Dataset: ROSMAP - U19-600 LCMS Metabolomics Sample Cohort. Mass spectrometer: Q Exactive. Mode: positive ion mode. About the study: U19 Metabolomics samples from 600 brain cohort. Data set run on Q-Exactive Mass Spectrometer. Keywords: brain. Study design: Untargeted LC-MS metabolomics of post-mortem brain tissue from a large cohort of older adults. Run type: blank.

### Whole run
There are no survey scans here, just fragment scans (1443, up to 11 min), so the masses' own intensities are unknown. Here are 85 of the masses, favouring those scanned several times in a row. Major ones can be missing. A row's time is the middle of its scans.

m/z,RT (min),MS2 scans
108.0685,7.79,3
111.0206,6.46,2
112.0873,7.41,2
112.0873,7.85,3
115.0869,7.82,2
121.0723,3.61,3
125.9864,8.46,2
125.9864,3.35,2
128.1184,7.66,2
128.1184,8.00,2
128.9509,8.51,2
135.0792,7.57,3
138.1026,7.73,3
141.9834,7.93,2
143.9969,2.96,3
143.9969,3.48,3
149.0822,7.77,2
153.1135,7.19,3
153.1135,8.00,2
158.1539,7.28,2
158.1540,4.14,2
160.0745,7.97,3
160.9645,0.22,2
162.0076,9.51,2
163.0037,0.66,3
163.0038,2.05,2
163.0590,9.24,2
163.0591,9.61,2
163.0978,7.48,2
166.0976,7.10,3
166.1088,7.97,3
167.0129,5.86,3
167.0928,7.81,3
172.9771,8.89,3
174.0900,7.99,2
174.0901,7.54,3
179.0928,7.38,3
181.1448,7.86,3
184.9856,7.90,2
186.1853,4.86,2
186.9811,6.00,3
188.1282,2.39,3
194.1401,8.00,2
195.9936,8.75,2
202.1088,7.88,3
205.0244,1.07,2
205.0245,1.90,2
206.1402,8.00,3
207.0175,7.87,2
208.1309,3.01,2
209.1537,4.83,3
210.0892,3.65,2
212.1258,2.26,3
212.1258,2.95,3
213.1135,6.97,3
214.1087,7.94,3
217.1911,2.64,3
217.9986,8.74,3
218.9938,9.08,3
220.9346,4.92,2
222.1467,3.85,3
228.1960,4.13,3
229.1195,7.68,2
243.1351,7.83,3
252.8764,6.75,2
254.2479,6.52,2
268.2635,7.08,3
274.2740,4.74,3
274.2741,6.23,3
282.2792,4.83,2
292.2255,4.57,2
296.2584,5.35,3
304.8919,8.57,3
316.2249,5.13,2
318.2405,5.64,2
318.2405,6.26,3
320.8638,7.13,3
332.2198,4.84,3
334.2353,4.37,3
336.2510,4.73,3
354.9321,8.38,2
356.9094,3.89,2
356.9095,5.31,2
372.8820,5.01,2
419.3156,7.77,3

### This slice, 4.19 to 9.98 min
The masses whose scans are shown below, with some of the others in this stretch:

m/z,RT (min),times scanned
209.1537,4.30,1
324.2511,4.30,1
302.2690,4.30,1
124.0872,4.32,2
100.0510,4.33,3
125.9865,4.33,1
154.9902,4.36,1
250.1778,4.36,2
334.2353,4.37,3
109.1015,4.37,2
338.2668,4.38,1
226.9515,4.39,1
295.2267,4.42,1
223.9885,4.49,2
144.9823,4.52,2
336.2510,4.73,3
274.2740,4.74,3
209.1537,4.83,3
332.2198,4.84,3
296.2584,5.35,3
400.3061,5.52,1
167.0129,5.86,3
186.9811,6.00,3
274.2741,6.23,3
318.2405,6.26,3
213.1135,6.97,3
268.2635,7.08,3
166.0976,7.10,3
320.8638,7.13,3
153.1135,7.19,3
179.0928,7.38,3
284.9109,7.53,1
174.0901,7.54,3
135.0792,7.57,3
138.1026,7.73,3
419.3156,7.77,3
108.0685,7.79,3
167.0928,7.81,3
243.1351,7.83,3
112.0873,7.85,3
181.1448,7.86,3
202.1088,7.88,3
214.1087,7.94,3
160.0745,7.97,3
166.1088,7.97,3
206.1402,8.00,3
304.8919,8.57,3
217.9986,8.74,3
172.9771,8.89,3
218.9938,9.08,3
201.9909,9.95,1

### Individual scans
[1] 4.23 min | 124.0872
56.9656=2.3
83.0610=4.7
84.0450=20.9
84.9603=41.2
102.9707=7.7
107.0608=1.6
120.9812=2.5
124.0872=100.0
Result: Ion formula probably C6H10N3+. This scan alone may not settle the call.

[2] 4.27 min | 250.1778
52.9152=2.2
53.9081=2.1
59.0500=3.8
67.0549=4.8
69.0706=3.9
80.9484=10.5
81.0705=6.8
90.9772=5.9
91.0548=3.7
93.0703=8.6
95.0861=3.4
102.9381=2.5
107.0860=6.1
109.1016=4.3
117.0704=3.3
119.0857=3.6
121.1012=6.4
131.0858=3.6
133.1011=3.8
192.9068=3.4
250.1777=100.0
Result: Ion formula C13H25NNaO2+; adduct and structure open. This ion alone may not settle the call.
Fragment ions:
  m/z 250.1777 C13H25NNaO2+ precursor
  m/z 133.1011 C10H13+
  m/z 131.0858 C10H11+
  m/z 121.1012 C9H13+
  m/z 119.0857 C9H11+
  m/z 117.0704 C9H9+
  m/z 109.1016 C8H13+
  m/z 107.0860 C8H11+
  m/z 95.0861 C7H11+
  m/z 93.0703 C7H9+
  m/z 91.0548 C7H7+
  m/z 81.0705 C6H9+
  m/z 69.0706 C5H9+
  m/z 67.0549 C5H7+
  m/z 59.0500 C3H7O+

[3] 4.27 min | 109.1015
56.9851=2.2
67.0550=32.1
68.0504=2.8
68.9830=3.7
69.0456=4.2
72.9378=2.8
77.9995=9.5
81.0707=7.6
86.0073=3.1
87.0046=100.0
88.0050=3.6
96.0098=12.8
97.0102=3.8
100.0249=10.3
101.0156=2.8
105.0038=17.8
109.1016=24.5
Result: Ion formula C8H13+; adduct and structure open. Possibly formed in the source. Some main peaks are unassigned, so the spectrum may be mixed.

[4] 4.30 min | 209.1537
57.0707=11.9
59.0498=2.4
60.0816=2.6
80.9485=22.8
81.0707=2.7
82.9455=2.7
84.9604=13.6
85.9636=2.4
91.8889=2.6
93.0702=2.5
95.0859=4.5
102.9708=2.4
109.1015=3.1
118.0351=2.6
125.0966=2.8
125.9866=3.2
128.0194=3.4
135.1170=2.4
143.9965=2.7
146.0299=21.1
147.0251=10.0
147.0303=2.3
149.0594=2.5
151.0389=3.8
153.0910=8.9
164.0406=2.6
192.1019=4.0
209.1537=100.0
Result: Ion formula C13H21O2+; adduct and structure open. This scan alone may not settle the call.

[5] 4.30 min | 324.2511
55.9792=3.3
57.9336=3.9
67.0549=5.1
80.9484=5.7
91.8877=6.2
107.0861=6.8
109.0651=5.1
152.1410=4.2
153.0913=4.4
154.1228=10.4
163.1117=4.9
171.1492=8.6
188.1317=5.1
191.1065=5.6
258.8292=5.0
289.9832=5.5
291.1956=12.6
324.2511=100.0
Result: Ion formula C17H35NNaO3+; adduct and structure open. This ion alone may not settle the call.

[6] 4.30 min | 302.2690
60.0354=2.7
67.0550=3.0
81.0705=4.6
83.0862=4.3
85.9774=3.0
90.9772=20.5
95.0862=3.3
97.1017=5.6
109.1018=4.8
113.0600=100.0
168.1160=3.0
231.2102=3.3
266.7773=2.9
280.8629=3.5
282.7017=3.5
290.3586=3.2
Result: Likely formula C17H32O3 ([M+NH4]+, ion C17H36NO3+).
Fragment ions:
  m/z 113.0600 C6H9O2+
  m/z 109.1018 C8H13+
  m/z 97.1017 C7H13+
  m/z 83.0862 C6H11+
  m/z 81.0705 C6H9+

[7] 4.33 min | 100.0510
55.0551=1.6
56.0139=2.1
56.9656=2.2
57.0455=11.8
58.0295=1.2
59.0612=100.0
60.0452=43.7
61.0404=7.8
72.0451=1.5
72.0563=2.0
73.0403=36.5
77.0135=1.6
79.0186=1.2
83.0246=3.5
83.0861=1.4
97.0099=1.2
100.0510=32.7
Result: Precursor loses HCN to 73.0403, HNCO to 57.0455.

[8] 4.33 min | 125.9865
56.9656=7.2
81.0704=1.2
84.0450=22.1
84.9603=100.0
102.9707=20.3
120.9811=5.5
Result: Reads as calcium adduct ion (CaC3H4NO2+).

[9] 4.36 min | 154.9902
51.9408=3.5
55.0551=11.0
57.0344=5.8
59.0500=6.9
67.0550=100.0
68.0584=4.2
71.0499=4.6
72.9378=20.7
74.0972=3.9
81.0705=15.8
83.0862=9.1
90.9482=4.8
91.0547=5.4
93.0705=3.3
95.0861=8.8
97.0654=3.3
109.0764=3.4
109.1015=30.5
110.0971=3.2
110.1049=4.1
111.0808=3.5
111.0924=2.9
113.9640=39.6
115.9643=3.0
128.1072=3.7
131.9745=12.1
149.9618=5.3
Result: Reads as iron adduct ion (FeC4H7N2O+).

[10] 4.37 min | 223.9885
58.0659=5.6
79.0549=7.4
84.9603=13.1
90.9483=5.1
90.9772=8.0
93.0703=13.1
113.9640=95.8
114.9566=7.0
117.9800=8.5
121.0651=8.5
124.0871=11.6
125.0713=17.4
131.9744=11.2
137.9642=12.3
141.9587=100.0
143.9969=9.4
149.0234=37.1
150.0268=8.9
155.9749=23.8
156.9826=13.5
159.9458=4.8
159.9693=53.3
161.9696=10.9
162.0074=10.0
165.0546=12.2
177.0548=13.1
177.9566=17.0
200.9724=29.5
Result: Reads as inorganic or metal-containing ion.

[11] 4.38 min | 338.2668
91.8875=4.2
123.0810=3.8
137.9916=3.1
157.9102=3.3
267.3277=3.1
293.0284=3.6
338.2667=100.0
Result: Ion formula C18H37NNaO3+; adduct and structure open. This ion alone may not settle the call.

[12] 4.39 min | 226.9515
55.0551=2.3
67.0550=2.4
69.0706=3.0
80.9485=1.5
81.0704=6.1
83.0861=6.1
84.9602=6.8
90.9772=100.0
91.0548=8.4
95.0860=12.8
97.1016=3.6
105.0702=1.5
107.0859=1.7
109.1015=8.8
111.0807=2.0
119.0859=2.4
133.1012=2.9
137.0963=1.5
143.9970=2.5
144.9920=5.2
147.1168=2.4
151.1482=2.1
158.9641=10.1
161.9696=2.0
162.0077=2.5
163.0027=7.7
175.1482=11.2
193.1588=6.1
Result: Reads as salt cluster ion.

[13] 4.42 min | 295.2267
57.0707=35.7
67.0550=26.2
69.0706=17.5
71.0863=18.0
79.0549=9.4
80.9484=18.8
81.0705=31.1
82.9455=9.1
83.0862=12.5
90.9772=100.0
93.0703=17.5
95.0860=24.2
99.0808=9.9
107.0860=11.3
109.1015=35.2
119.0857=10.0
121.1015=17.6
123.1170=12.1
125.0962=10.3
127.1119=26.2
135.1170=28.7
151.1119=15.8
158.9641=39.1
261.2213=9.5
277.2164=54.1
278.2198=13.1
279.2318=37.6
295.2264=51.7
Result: Likely formula C18H30O3 ([M+H]+, ion C18H31O3+).
Fragment ions:
  m/z 295.2264 C18H31O3+ precursor
  m/z 277.2164 C18H29O2+ (H2O lost)
  m/z 151.1119 C10H15O+
  m/z 135.1170 C10H15+
  m/z 127.1119 C8H15O+
  m/z 125.0962 C8H13O+
  m/z 123.1170 C9H15+
  m/z 121.1015 C9H13+
  m/z 119.0857 C9H11+
  m/z 109.1015 C8H13+
  m/z 107.0860 C8H11+
  m/z 99.0808 C6H11O+
  m/z 95.0860 C7H11+
  m/z 93.0703 C7H9+
  m/z 83.0862 C6H11+
  m/z 81.0705 C6H9+
  m/z 79.0549 C6H7+
  m/z 71.0863 C5H11+
  m/z 69.0706 C5H9+
  m/z 67.0550 C5H7+
  m/z 57.0707 C4H9+

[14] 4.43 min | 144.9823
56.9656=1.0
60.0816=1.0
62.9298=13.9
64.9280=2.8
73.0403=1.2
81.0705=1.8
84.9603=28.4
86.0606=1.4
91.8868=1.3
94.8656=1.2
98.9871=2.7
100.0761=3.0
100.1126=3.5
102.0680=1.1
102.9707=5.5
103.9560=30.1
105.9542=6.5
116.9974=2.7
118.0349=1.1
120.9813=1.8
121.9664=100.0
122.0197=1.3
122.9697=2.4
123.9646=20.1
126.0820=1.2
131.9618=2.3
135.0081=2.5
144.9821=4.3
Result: Reads as inorganic or metal-containing ion.

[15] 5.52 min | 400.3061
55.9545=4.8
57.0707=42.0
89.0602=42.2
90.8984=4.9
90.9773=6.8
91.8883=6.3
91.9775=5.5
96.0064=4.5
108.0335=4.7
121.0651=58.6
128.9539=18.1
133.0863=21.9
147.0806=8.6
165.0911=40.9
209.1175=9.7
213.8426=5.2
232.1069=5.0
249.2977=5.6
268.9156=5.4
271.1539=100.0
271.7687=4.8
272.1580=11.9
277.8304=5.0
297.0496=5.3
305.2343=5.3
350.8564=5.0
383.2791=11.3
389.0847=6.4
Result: Likely Triton X-45(n=4), CC(C)(C)CC(C)(C)c1ccc(OCCOCCOCCOCCO)cc1 (C22H38O5, [M+NH4]+). Class: Benzene and substituted derivatives.
Chance of each structure for C22H38O5 [M+NH4]+:
  Triton X-45(n=4), CC(C)(C)CC(C)(C)c1ccc(OCCOCCOCCOCCO)cc1 0.77
  something else 0.23
Fragment ions:
  m/z 271.1539 C14H23O5+ (piece *c1ccc(OCCOCCOCCOCCO)cc1)
  m/z 209.1175 C12H17O3+
  m/z 165.0911 C10H13O2+
  m/z 147.0806 C10H11O+
  m/z 121.0651 C8H9O+
  m/z 57.0707 C4H9+ (piece *C(C)(C)C)

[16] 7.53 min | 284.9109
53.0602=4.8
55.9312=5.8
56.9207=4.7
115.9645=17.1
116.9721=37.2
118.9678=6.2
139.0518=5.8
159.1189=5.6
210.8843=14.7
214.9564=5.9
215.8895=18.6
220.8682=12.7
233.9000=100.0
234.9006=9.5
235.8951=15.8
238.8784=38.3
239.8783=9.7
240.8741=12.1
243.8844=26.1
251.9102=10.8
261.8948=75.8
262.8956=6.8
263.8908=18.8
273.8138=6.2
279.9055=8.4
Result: Reads as inorganic or metal-containing ion.

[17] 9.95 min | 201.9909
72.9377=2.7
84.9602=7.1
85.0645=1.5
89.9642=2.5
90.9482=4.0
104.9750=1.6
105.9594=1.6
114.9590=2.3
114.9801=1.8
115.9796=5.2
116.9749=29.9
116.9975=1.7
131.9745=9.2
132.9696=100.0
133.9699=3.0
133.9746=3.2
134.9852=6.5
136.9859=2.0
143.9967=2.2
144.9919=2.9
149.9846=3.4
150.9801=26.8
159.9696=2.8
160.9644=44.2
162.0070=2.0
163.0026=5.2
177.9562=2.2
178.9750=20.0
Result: Reads as inorganic or metal-containing ion.

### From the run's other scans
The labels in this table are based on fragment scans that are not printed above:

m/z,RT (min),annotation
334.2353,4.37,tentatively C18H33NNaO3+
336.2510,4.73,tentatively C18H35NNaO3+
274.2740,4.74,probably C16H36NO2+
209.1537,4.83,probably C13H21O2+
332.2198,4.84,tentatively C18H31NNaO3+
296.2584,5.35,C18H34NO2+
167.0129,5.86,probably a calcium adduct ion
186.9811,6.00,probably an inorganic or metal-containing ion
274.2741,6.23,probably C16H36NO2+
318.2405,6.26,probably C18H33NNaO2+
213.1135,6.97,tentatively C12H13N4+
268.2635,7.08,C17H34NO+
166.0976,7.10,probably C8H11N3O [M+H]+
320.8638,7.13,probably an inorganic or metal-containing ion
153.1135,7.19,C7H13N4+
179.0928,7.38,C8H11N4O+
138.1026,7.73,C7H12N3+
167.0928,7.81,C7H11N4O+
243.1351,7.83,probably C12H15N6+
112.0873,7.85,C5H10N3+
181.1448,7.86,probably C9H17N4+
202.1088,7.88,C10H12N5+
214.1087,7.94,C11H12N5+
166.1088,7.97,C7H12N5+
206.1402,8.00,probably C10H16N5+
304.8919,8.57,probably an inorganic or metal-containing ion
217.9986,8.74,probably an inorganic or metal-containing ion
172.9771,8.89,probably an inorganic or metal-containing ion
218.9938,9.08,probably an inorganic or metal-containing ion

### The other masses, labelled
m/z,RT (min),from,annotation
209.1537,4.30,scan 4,probably C13H21O2+
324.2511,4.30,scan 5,probably C17H35NNaO3+
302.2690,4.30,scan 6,probably C17H32O3 [M+NH4]+
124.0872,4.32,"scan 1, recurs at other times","tentatively C6H10N3+ (perhaps background, or a peak's tail)"
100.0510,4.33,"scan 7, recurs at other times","no label (perhaps background, or a peak's tail)"
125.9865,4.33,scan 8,probably a calcium adduct ion
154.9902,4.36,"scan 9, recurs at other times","probably an iron adduct ion (perhaps background, or a peak's tail)"
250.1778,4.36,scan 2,probably C13H25NNaO2+
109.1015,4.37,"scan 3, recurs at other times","probably C8H13+ (the spectrum may be mixed) (perhaps background, or a peak's tail)"
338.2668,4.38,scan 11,probably C18H37NNaO3+
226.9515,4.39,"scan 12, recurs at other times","probably a salt cluster ion (perhaps background, or a peak's tail)"
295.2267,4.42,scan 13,probably C18H30O3 [M+H]+
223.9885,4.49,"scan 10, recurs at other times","probably an inorganic or metal-containing ion (perhaps background, or a peak's tail)"
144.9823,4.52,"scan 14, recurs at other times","probably an inorganic or metal-containing ion (perhaps background, or a peak's tail)"
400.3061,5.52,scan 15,"likely Triton X-45(n=4), C22H38O5 [M+NH4]+, usually a lab contaminant"
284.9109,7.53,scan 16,probably an inorganic or metal-containing ion
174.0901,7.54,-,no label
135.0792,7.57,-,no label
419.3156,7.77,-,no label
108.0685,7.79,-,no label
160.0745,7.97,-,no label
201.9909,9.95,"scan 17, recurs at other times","probably an inorganic or metal-containing ion (perhaps background, or a peak's tail)"